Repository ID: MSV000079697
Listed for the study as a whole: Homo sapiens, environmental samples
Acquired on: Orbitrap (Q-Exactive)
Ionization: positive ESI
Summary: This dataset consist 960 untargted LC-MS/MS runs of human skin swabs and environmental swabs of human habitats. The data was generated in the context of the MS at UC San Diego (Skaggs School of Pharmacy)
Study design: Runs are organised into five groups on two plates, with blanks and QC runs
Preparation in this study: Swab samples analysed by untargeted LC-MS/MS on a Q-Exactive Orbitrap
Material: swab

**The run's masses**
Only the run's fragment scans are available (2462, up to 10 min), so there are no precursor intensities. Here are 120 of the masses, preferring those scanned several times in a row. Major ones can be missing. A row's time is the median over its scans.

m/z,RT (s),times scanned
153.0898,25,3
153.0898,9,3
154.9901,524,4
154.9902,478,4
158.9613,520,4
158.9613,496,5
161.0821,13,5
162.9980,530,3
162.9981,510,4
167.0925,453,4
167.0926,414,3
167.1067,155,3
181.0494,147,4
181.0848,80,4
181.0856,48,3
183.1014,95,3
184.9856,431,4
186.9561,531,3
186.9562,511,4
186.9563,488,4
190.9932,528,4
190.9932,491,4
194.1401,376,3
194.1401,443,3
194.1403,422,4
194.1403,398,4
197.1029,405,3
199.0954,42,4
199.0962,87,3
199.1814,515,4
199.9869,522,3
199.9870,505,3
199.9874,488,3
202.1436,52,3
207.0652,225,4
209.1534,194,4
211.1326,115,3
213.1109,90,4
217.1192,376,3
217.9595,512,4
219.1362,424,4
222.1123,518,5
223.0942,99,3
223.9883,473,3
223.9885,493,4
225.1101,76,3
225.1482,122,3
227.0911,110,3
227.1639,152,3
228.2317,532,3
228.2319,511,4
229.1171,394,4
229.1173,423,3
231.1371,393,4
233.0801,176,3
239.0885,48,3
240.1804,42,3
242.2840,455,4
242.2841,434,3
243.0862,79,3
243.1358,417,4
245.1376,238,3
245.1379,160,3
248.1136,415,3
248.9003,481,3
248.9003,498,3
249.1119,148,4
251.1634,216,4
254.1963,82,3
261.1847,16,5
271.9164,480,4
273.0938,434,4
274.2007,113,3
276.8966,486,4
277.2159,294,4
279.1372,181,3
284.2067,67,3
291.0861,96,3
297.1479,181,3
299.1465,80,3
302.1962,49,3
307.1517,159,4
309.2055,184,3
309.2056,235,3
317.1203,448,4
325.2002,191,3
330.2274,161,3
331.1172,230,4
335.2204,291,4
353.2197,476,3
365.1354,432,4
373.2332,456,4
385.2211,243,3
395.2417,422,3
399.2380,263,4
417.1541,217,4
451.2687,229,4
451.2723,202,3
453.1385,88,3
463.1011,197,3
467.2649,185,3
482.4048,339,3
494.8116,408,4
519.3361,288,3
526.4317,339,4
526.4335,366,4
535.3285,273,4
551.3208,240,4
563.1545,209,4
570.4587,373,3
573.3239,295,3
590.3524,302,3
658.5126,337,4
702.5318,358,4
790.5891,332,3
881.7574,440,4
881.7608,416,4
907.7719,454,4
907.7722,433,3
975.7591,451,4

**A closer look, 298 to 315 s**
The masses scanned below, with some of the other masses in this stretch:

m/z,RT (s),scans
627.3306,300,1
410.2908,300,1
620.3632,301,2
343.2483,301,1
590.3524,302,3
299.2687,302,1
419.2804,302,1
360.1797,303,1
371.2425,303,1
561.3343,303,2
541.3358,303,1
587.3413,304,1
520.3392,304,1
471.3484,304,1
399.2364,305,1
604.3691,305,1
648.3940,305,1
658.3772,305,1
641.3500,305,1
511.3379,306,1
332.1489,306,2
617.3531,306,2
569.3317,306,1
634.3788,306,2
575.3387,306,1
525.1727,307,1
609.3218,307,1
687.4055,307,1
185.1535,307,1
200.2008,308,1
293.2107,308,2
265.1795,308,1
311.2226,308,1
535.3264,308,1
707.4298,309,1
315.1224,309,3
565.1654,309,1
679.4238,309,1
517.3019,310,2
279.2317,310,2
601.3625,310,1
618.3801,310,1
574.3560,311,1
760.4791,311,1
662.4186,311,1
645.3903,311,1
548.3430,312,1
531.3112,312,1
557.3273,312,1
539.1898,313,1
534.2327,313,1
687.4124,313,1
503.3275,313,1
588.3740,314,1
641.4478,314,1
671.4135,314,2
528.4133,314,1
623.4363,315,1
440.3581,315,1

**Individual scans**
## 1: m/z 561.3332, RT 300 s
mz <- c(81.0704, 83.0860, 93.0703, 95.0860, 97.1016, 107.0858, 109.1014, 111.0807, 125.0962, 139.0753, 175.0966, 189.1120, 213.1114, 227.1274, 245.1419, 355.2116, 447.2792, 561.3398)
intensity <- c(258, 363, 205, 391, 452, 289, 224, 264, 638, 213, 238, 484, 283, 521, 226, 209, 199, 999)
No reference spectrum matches. No confident formula. Fragments with one fitting formula: 111.0807 C7H11O+, 109.1014 C8H13+, 107.0858 C8H11+, 97.1016 C7H13+, 95.0860 C7H11+, 93.0703 C7H9+, 83.0860 C6H11+, 81.0704 C6H9+.

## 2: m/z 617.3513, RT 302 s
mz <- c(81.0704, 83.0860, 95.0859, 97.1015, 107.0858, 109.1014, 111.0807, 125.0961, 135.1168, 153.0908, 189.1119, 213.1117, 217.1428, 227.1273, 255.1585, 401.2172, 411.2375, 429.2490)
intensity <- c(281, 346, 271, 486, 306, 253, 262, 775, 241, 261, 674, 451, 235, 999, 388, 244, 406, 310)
Best ion formula, uncertain: C31H53O12+.
Assigned peaks:
429.2490 C22H37O8+
411.2375 C22H35O7+
401.2172 C20H33O8+
255.1585 C14H23O4+
227.1273 C12H19O4+
217.1428 C11H21O4+
213.1117 C11H17O4+
189.1119 C9H17O4+
153.0908 C9H13O2+
135.1168 C10H15+
111.0807 C7H11O+
109.1014 C8H13+
107.0858 C8H11+
97.1015 C7H13+
95.0859 C7H11+
83.0860 C6H11+
81.0704 C6H9+

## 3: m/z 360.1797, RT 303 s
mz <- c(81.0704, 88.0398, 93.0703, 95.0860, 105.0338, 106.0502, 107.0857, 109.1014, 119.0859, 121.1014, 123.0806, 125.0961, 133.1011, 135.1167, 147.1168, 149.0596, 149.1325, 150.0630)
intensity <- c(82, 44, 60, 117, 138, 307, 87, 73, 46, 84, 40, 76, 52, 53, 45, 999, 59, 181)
Best ion formula, uncertain: C20H26NO5+. A better scan would help confirm this.
Assigned peaks:
149.1325 C11H17+
149.0596 C9H9O2+
147.1168 C11H15+
135.1167 C10H15+
133.1011 C10H13+
119.0859 C9H11+
109.1014 C8H13+
107.0857 C8H11+
105.0338 C7H5O+
95.0860 C7H11+
93.0703 C7H9+
81.0704 C6H9+

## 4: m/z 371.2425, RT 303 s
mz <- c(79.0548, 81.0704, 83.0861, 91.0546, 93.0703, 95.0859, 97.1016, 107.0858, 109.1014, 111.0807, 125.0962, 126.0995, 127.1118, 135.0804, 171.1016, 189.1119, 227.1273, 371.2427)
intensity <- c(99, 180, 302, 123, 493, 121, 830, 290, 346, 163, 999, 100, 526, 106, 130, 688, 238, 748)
C20H35O6+; most likely C20H34O6 as [M+H]+. No structure assigned.
Assigned peaks:
371.2427 C20H35O6+ (precursor)
227.1273 C12H19O4+
189.1119 C9H17O4+
171.1016 C9H15O3+
127.1118 C8H15O+
111.0807 C7H11O+
109.1014 C8H13+
107.0858 C8H11+
97.1016 C7H13+
95.0859 C7H11+
93.0703 C7H9+
91.0546 C7H7+
83.0861 C6H11+
81.0704 C6H9+
79.0548 C6H7+

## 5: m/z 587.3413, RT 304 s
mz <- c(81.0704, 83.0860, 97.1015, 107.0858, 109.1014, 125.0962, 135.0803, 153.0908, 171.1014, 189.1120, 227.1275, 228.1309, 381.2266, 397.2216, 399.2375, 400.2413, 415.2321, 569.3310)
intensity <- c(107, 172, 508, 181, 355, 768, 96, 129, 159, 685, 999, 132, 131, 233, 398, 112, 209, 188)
Best ion formula, uncertain: C30H51O11+.
Assigned peaks:
569.3310 C30H49O10+ loss of H2O
415.2321 C21H35O8+
399.2375 C21H35O7+
397.2216 C21H33O7+
381.2266 C21H33O6+
227.1275 C12H19O4+
189.1120 C9H17O4+
171.1014 C9H15O3+
153.0908 C9H13O2+
109.1014 C8H13+
107.0858 C8H11+
97.1015 C7H13+
83.0860 C6H11+
81.0704 C6H9+

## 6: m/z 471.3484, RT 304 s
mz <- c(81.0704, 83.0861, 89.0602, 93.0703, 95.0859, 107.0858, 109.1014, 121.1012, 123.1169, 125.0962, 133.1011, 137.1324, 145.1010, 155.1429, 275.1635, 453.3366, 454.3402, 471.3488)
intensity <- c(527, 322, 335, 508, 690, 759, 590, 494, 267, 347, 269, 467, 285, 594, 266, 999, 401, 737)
C30H47O4+; most likely C30H46O4 as [M+H]+. No structure assigned.
Assigned peaks:
471.3488 C30H47O4+ (precursor)
453.3366 C30H45O3+ loss of H2O
155.1429 C10H19O+
145.1010 C11H13+
137.1324 C10H17+
133.1011 C10H13+
123.1169 C9H15+
109.1014 C8H13+
107.0858 C8H11+
95.0859 C7H11+
93.0703 C7H9+
83.0861 C6H11+
81.0704 C6H9+

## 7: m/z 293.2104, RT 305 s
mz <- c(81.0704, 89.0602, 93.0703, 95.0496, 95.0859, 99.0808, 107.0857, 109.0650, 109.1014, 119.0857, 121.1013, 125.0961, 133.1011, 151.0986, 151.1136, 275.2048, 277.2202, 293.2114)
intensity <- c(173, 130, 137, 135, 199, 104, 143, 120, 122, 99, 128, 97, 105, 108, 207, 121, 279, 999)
The ion is C18H29O3+. Class: Fatty Acyls.
Assigned peaks:
293.2114 C18H29O3+ (precursor)
133.1011 C10H13+
119.0857 C9H11+
109.1014 C8H13+
109.0650 C7H9O+
107.0857 C8H11+
99.0808 C6H11O+
95.0859 C7H11+
95.0496 C6H7O+
93.0703 C7H9+
81.0704 C6H9+

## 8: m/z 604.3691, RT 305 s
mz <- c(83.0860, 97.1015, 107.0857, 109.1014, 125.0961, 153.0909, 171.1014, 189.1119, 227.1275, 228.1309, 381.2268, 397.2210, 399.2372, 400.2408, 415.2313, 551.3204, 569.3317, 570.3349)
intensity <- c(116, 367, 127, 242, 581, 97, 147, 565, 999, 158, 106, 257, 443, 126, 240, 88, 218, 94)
Best ion formula, uncertain: C30H54NO11+.
Assigned peaks:
569.3317 C30H49O10+ loss of H2O + NH3
551.3204 C30H47O9+ loss of 2 H2O + NH3
399.2372 C21H35O7+
381.2268 C21H33O6+
227.1275 C12H19O4+
189.1119 C9H17O4+
171.1014 C9H15O3+
153.0909 C9H13O2+
109.1014 C8H13+
107.0857 C8H11+
97.1015 C7H13+
83.0860 C6H11+

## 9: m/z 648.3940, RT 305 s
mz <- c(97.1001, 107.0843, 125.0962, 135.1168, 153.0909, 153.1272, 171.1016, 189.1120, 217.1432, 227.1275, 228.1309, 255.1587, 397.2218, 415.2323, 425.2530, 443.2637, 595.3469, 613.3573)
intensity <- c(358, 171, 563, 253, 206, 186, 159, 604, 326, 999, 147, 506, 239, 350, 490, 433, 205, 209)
Best ion formula, uncertain: C32H58NO12+.
Assigned peaks:
613.3573 C32H53O11+ loss of H2O + NH3
595.3469 C32H51O10+ loss of 2 H2O + NH3
443.2637 C23H39O8+
425.2530 C23H37O7+
415.2323 C21H35O8+
397.2218 C21H33O7+
255.1587 C14H23O4+
227.1275 C12H19O4+
217.1432 C11H21O4+
189.1120 C9H17O4+
171.1016 C9H15O3+
153.1272 C10H17O+
153.0909 C9H13O2+
135.1168 C10H15+

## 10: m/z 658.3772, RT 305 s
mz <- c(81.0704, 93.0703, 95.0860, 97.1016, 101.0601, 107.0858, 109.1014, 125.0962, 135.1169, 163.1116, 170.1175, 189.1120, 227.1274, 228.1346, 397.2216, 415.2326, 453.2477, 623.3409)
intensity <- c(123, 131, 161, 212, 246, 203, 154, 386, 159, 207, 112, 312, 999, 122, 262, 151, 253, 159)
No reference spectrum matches. No confident formula. Neutral losses: H2O + NH3 to 623.3409. Fragments with one fitting formula: 170.1175 C9H16NO2+, 163.1116 C11H15O+, 135.1169 C10H15+, 109.1014 C8H13+, 107.0858 C8H11+, 101.0601 C5H9O2+, 97.1016 C7H13+, 95.0860 C7H11+, 93.0703 C7H9+, 81.0704 C6H9+.

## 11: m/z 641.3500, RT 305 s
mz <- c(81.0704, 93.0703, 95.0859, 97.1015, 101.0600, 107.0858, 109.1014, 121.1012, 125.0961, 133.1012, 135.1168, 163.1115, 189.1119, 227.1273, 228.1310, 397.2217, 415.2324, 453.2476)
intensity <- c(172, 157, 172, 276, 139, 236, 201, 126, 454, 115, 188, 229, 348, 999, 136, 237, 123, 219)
Best ion formula, uncertain: C33H53O12+. A better scan would help confirm this.
Assigned peaks:
453.2476 C24H37O8+
415.2324 C21H35O8+
397.2217 C21H33O7+
227.1273 C12H19O4+
189.1119 C9H17O4+
163.1115 C11H15O+
135.1168 C10H15+
133.1012 C10H13+
109.1014 C8H13+
107.0858 C8H11+
101.0600 C5H9O2+
97.1015 C7H13+
95.0859 C7H11+
93.0703 C7H9+
81.0704 C6H9+

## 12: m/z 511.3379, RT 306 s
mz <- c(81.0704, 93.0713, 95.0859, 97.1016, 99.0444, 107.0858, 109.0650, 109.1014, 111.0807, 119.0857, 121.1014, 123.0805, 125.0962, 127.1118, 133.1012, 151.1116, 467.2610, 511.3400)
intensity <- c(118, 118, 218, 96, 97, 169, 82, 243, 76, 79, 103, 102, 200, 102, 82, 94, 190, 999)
Best ion formula, uncertain: C30H48NaO5+.
Assigned peaks:
511.3400 C30H48NaO5+ (precursor)
151.1116 C10H15O+
133.1012 C10H13+
127.1118 C8H15O+
119.0857 C9H11+
111.0807 C7H11O+
109.1014 C8H13+
109.0650 C7H9O+
107.0858 C8H11+
99.0444 C5H7O2+
97.1016 C7H13+
95.0859 C7H11+
81.0704 C6H9+

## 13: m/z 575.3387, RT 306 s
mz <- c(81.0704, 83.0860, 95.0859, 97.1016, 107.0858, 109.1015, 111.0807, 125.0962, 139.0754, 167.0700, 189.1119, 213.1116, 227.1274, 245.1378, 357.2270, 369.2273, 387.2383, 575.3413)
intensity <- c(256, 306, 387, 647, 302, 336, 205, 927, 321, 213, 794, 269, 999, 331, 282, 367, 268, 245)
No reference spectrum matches. No confident formula. Fragments with one fitting formula: 111.0807 C7H11O+, 109.1015 C8H13+, 107.0858 C8H11+, 97.1016 C7H13+, 95.0859 C7H11+, 83.0860 C6H11+, 81.0704 C6H9+.

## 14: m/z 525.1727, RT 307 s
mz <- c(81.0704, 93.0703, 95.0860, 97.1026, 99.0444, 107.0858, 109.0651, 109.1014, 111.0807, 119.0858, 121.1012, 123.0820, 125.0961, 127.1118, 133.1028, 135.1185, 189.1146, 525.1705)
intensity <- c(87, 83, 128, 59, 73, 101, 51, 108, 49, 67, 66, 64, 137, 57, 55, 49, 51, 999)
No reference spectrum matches. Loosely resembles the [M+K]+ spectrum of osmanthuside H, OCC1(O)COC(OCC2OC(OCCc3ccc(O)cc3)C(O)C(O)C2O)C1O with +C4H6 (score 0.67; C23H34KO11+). No confident formula. Fragments with one fitting formula: 127.1118 C8H15O+, 119.0858 C9H11+, 111.0807 C7H11O+, 109.1014 C8H13+, 109.0651 C7H9O+, 107.0858 C8H11+, 99.0444 C5H7O2+, 95.0860 C7H11+, 93.0703 C7H9+, 81.0704 C6H9+.

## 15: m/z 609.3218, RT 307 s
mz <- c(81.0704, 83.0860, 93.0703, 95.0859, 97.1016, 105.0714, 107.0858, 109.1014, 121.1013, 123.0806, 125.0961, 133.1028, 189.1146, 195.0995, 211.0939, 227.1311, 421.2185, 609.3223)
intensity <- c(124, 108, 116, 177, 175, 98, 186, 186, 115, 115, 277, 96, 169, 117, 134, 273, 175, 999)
Best ion formula, uncertain: C30H50NaO11+.
Assigned peaks:
609.3223 C30H50NaO11+ (precursor)
211.0939 C9H16NaO4+
195.0995 C9H16NaO3+
109.1014 C8H13+
107.0858 C8H11+
97.1016 C7H13+
95.0859 C7H11+
93.0703 C7H9+
83.0860 C6H11+
81.0704 C6H9+

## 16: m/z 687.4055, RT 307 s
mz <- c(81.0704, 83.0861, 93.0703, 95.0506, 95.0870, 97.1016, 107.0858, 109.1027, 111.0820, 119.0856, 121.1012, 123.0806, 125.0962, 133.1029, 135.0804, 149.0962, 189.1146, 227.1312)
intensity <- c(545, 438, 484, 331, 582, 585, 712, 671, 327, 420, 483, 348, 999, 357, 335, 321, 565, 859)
Best ion formula, uncertain: C35H55N6O8+. This spectrum alone may not be enough to confirm it.
Assigned peaks:
227.1312 C15H17NO+•
189.1146 C10H13N4+
149.0962 C10H13O+
119.0856 C9H11+
107.0858 C8H11+
97.1016 C7H13+
93.0703 C7H9+
83.0861 C6H11+
81.0704 C6H9+

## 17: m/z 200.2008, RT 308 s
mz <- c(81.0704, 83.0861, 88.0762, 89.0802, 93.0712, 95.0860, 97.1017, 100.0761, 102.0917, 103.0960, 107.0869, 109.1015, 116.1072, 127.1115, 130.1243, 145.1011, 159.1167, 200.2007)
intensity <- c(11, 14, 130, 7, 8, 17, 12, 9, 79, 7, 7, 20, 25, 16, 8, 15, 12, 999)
[M+H]+ of C12H25NO; probably Dodecanamide, CCCCCCCCCCCC(N)=O or a near isomer.
Assigned peaks:
200.2007 C12H26NO+ (precursor)
127.1115 C8H15O+ loss of C4H11N
116.1072 C6H14NO+ loss of C6H12
109.1015 C8H13+
102.0917 C5H12NO+ loss of C7H14
100.0761 C5H10NO+
97.1017 C7H13+
95.0860 C7H11+
88.0762 C4H10NO+
83.0861 C6H11+
81.0704 C6H9+

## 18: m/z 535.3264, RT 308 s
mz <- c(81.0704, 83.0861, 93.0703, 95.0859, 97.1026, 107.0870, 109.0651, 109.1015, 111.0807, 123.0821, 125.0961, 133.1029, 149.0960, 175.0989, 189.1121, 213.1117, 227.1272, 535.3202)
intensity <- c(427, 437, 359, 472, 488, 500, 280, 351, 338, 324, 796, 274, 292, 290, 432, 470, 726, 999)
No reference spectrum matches. No confident formula. Fragments with one fitting formula: 149.0960 C10H13O+, 111.0807 C7H11O+, 109.1015 C8H13+, 109.0651 C7H9O+, 95.0859 C7H11+, 93.0703 C7H9+, 83.0861 C6H11+, 81.0704 C6H9+.

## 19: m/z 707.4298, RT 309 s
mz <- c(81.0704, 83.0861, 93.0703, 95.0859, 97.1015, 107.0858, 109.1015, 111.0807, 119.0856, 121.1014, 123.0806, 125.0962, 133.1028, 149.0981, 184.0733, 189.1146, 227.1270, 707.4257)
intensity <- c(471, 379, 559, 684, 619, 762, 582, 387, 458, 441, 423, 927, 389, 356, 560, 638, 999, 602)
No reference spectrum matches. No confident formula. Fragments with one fitting formula: 119.0856 C9H11+, 111.0807 C7H11O+, 109.1015 C8H13+, 107.0858 C8H11+, 97.1015 C7H13+, 95.0859 C7H11+, 93.0703 C7H9+, 83.0861 C6H11+, 81.0704 C6H9+.

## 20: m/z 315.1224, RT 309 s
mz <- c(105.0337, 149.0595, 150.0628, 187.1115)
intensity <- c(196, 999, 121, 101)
[M+H]+ of C18H18O5; probably Diethylene glycol dibenzoate, O=C(OCCOCCOC(=O)c1ccccc1)c1ccccc1 or a near isomer.
Chance of each structure for C18H18O5 [M+H]+:
Diethylene glycol dibenzoate, O=C(OCCOCCOC(=O)c1ccccc1)c1ccccc1: 0.42
not listed: 0.58
Assigned peaks:
187.1115 C13H15O+
149.0595 C9H9O2+
105.0337 C7H5O+

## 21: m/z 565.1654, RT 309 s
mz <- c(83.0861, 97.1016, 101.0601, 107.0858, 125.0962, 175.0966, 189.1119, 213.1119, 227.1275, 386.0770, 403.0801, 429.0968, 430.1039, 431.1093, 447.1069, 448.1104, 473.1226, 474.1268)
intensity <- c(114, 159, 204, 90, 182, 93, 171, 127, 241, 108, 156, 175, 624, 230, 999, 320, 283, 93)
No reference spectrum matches. No confident formula. Fragments with one fitting formula: 107.0858 C8H11+, 101.0601 C5H9O2+, 97.1016 C7H13+, 83.0861 C6H11+.

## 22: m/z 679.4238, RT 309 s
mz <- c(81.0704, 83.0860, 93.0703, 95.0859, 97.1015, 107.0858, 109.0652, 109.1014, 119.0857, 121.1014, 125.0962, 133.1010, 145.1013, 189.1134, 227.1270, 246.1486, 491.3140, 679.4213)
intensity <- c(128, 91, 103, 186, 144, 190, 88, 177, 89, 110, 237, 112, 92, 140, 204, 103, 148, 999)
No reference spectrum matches. No confident formula. Fragments with one fitting formula: 145.1013 C11H13+, 133.1010 C10H13+, 119.0857 C9H11+, 109.1014 C8H13+, 109.0652 C7H9O+, 107.0858 C8H11+, 97.1015 C7H13+, 95.0859 C7H11+, 93.0703 C7H9+, 83.0860 C6H11+, 81.0704 C6H9+.

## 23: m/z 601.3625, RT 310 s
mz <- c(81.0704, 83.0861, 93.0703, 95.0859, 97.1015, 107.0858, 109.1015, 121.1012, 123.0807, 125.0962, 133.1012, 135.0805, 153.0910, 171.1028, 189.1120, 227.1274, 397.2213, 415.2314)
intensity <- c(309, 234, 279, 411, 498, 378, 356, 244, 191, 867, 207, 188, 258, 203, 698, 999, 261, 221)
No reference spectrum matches. Tentative formulas, best first: C37H49N2O5+, score 0.78. If right, neutral C37H48N2O5, [M+H]+. Assuming C37H49N2O5+: peaks explained: 227.1274 C12H19O4+, 189.1120 C9H17O4+, 171.1028 C9H15O3+, 153.0910 C9H13O2+, 133.1012 C10H13+, 109.1015 C8H13+, 107.0858 C8H11+, 97.1015 C7H13+, 95.0859 C7H11+, 93.0703 C7H9+, 83.0861 C6H11+, 81.0704 C6H9+.

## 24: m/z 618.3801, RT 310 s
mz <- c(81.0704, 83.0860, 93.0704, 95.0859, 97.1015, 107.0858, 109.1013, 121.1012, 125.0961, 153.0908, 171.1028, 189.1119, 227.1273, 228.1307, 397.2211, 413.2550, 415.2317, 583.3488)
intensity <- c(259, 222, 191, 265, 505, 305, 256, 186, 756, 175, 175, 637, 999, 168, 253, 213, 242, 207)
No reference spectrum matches. No confident formula. Fragments with one fitting formula: 109.1013 C8H13+, 107.0858 C8H11+, 97.1015 C7H13+, 95.0859 C7H11+, 93.0704 C7H9+, 83.0860 C6H11+, 81.0704 C6H9+.

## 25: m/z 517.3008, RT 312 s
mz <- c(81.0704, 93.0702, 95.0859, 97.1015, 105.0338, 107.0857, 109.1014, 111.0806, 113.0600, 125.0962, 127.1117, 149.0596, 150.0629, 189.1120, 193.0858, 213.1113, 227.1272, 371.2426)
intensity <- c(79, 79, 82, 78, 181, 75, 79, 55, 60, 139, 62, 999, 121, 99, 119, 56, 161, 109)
Best ion formula, uncertain: C26H45O10+.
Assigned peaks:
371.2426 C20H35O6+
227.1272 C12H19O4+
193.0858 C11H13O3+
189.1120 C9H17O4+
149.0596 C9H9O2+
127.1117 C8H15O+
113.0600 C6H9O2+
111.0806 C7H11O+
109.1014 C8H13+
107.0857 C8H11+
105.0338 C7H5O+
97.1015 C7H13+
95.0859 C7H11+
93.0702 C7H9+
81.0704 C6H9+

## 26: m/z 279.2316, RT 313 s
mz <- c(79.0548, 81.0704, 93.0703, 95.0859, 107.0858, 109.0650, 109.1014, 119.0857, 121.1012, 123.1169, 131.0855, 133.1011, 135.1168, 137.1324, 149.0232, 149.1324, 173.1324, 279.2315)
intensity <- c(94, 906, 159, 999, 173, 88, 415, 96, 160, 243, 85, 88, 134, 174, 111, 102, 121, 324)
Probably FA 18:3, C18H30O2, as [M+H]+.
Assigned peaks:
279.2315 C18H31O2+ (precursor)
149.1324 C11H17+
137.1324 C10H17+
135.1168 C10H15+
133.1011 C10H13+
131.0855 C10H11+
123.1169 C9H15+
119.0857 C9H11+
109.1014 C8H13+
109.0650 C7H9O+
107.0858 C8H11+
95.0859 C7H11+
93.0703 C7H9+
81.0704 C6H9+
79.0548 C6H7+

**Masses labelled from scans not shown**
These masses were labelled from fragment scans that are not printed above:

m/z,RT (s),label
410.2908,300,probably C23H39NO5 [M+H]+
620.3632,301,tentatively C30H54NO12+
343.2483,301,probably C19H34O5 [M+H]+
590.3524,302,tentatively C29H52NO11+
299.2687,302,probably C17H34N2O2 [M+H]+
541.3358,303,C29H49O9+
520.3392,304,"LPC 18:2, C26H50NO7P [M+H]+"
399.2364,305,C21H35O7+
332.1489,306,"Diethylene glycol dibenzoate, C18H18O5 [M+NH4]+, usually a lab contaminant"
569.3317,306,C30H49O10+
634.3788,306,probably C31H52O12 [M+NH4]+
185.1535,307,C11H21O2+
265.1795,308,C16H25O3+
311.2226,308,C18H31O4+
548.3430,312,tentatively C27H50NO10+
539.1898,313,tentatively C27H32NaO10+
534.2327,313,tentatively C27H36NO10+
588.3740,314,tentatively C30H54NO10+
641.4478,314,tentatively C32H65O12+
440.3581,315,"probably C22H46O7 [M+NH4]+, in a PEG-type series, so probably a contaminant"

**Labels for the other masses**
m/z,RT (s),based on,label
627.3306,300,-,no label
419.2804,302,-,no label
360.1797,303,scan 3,tentatively C20H26NO5+
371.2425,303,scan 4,probably C20H34O6 [M+H]+
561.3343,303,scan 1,no label
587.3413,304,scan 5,tentatively C30H51O11+
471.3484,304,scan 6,probably C30H46O4 [M+H]+
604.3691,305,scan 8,tentatively C30H54NO11+
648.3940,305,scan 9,tentatively C32H58NO12+
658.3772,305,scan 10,no label
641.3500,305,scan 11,tentatively C33H53O12+
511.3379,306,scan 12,tentatively C30H48NaO5+
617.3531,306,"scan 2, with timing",probably [M+H]+ of the molecule that gives 634.3788 (C31H52O12)
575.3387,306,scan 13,no label
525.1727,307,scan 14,no label
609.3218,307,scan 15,tentatively C30H50NaO11+
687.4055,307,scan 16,tentatively C35H55N6O8+
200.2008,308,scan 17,"likely Dodecanamide or an isomer, C12H25NO [M+H]+, usually a lab contaminant"
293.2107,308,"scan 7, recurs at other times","C18H29O3+ (perhaps background, or a peak's tail)"
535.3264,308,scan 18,no label
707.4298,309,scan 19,no label
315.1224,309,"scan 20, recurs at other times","likely Diethylene glycol dibenzoate or an isomer, C18H18O5 [M+H]+, usually a lab contaminant (perhaps background, or a peak's tail)"
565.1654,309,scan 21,no label
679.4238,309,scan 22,no label
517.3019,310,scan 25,tentatively C26H45O10+
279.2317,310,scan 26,"likely FA 18:3, C18H30O2 [M+H]+"
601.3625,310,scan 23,no label
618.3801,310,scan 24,no label
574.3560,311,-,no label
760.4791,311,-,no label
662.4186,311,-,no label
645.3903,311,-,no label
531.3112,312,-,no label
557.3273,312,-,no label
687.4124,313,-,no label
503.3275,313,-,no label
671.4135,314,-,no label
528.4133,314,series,"likely an ethoxylated polymer, one of a series 44.026 Da apart in neutral mass"
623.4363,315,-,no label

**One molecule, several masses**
- At 306 s, 2 masses probably come from one molecule, C31H52O12: 634.3788 [M+NH4]+ and 617.3531 [M+H]+.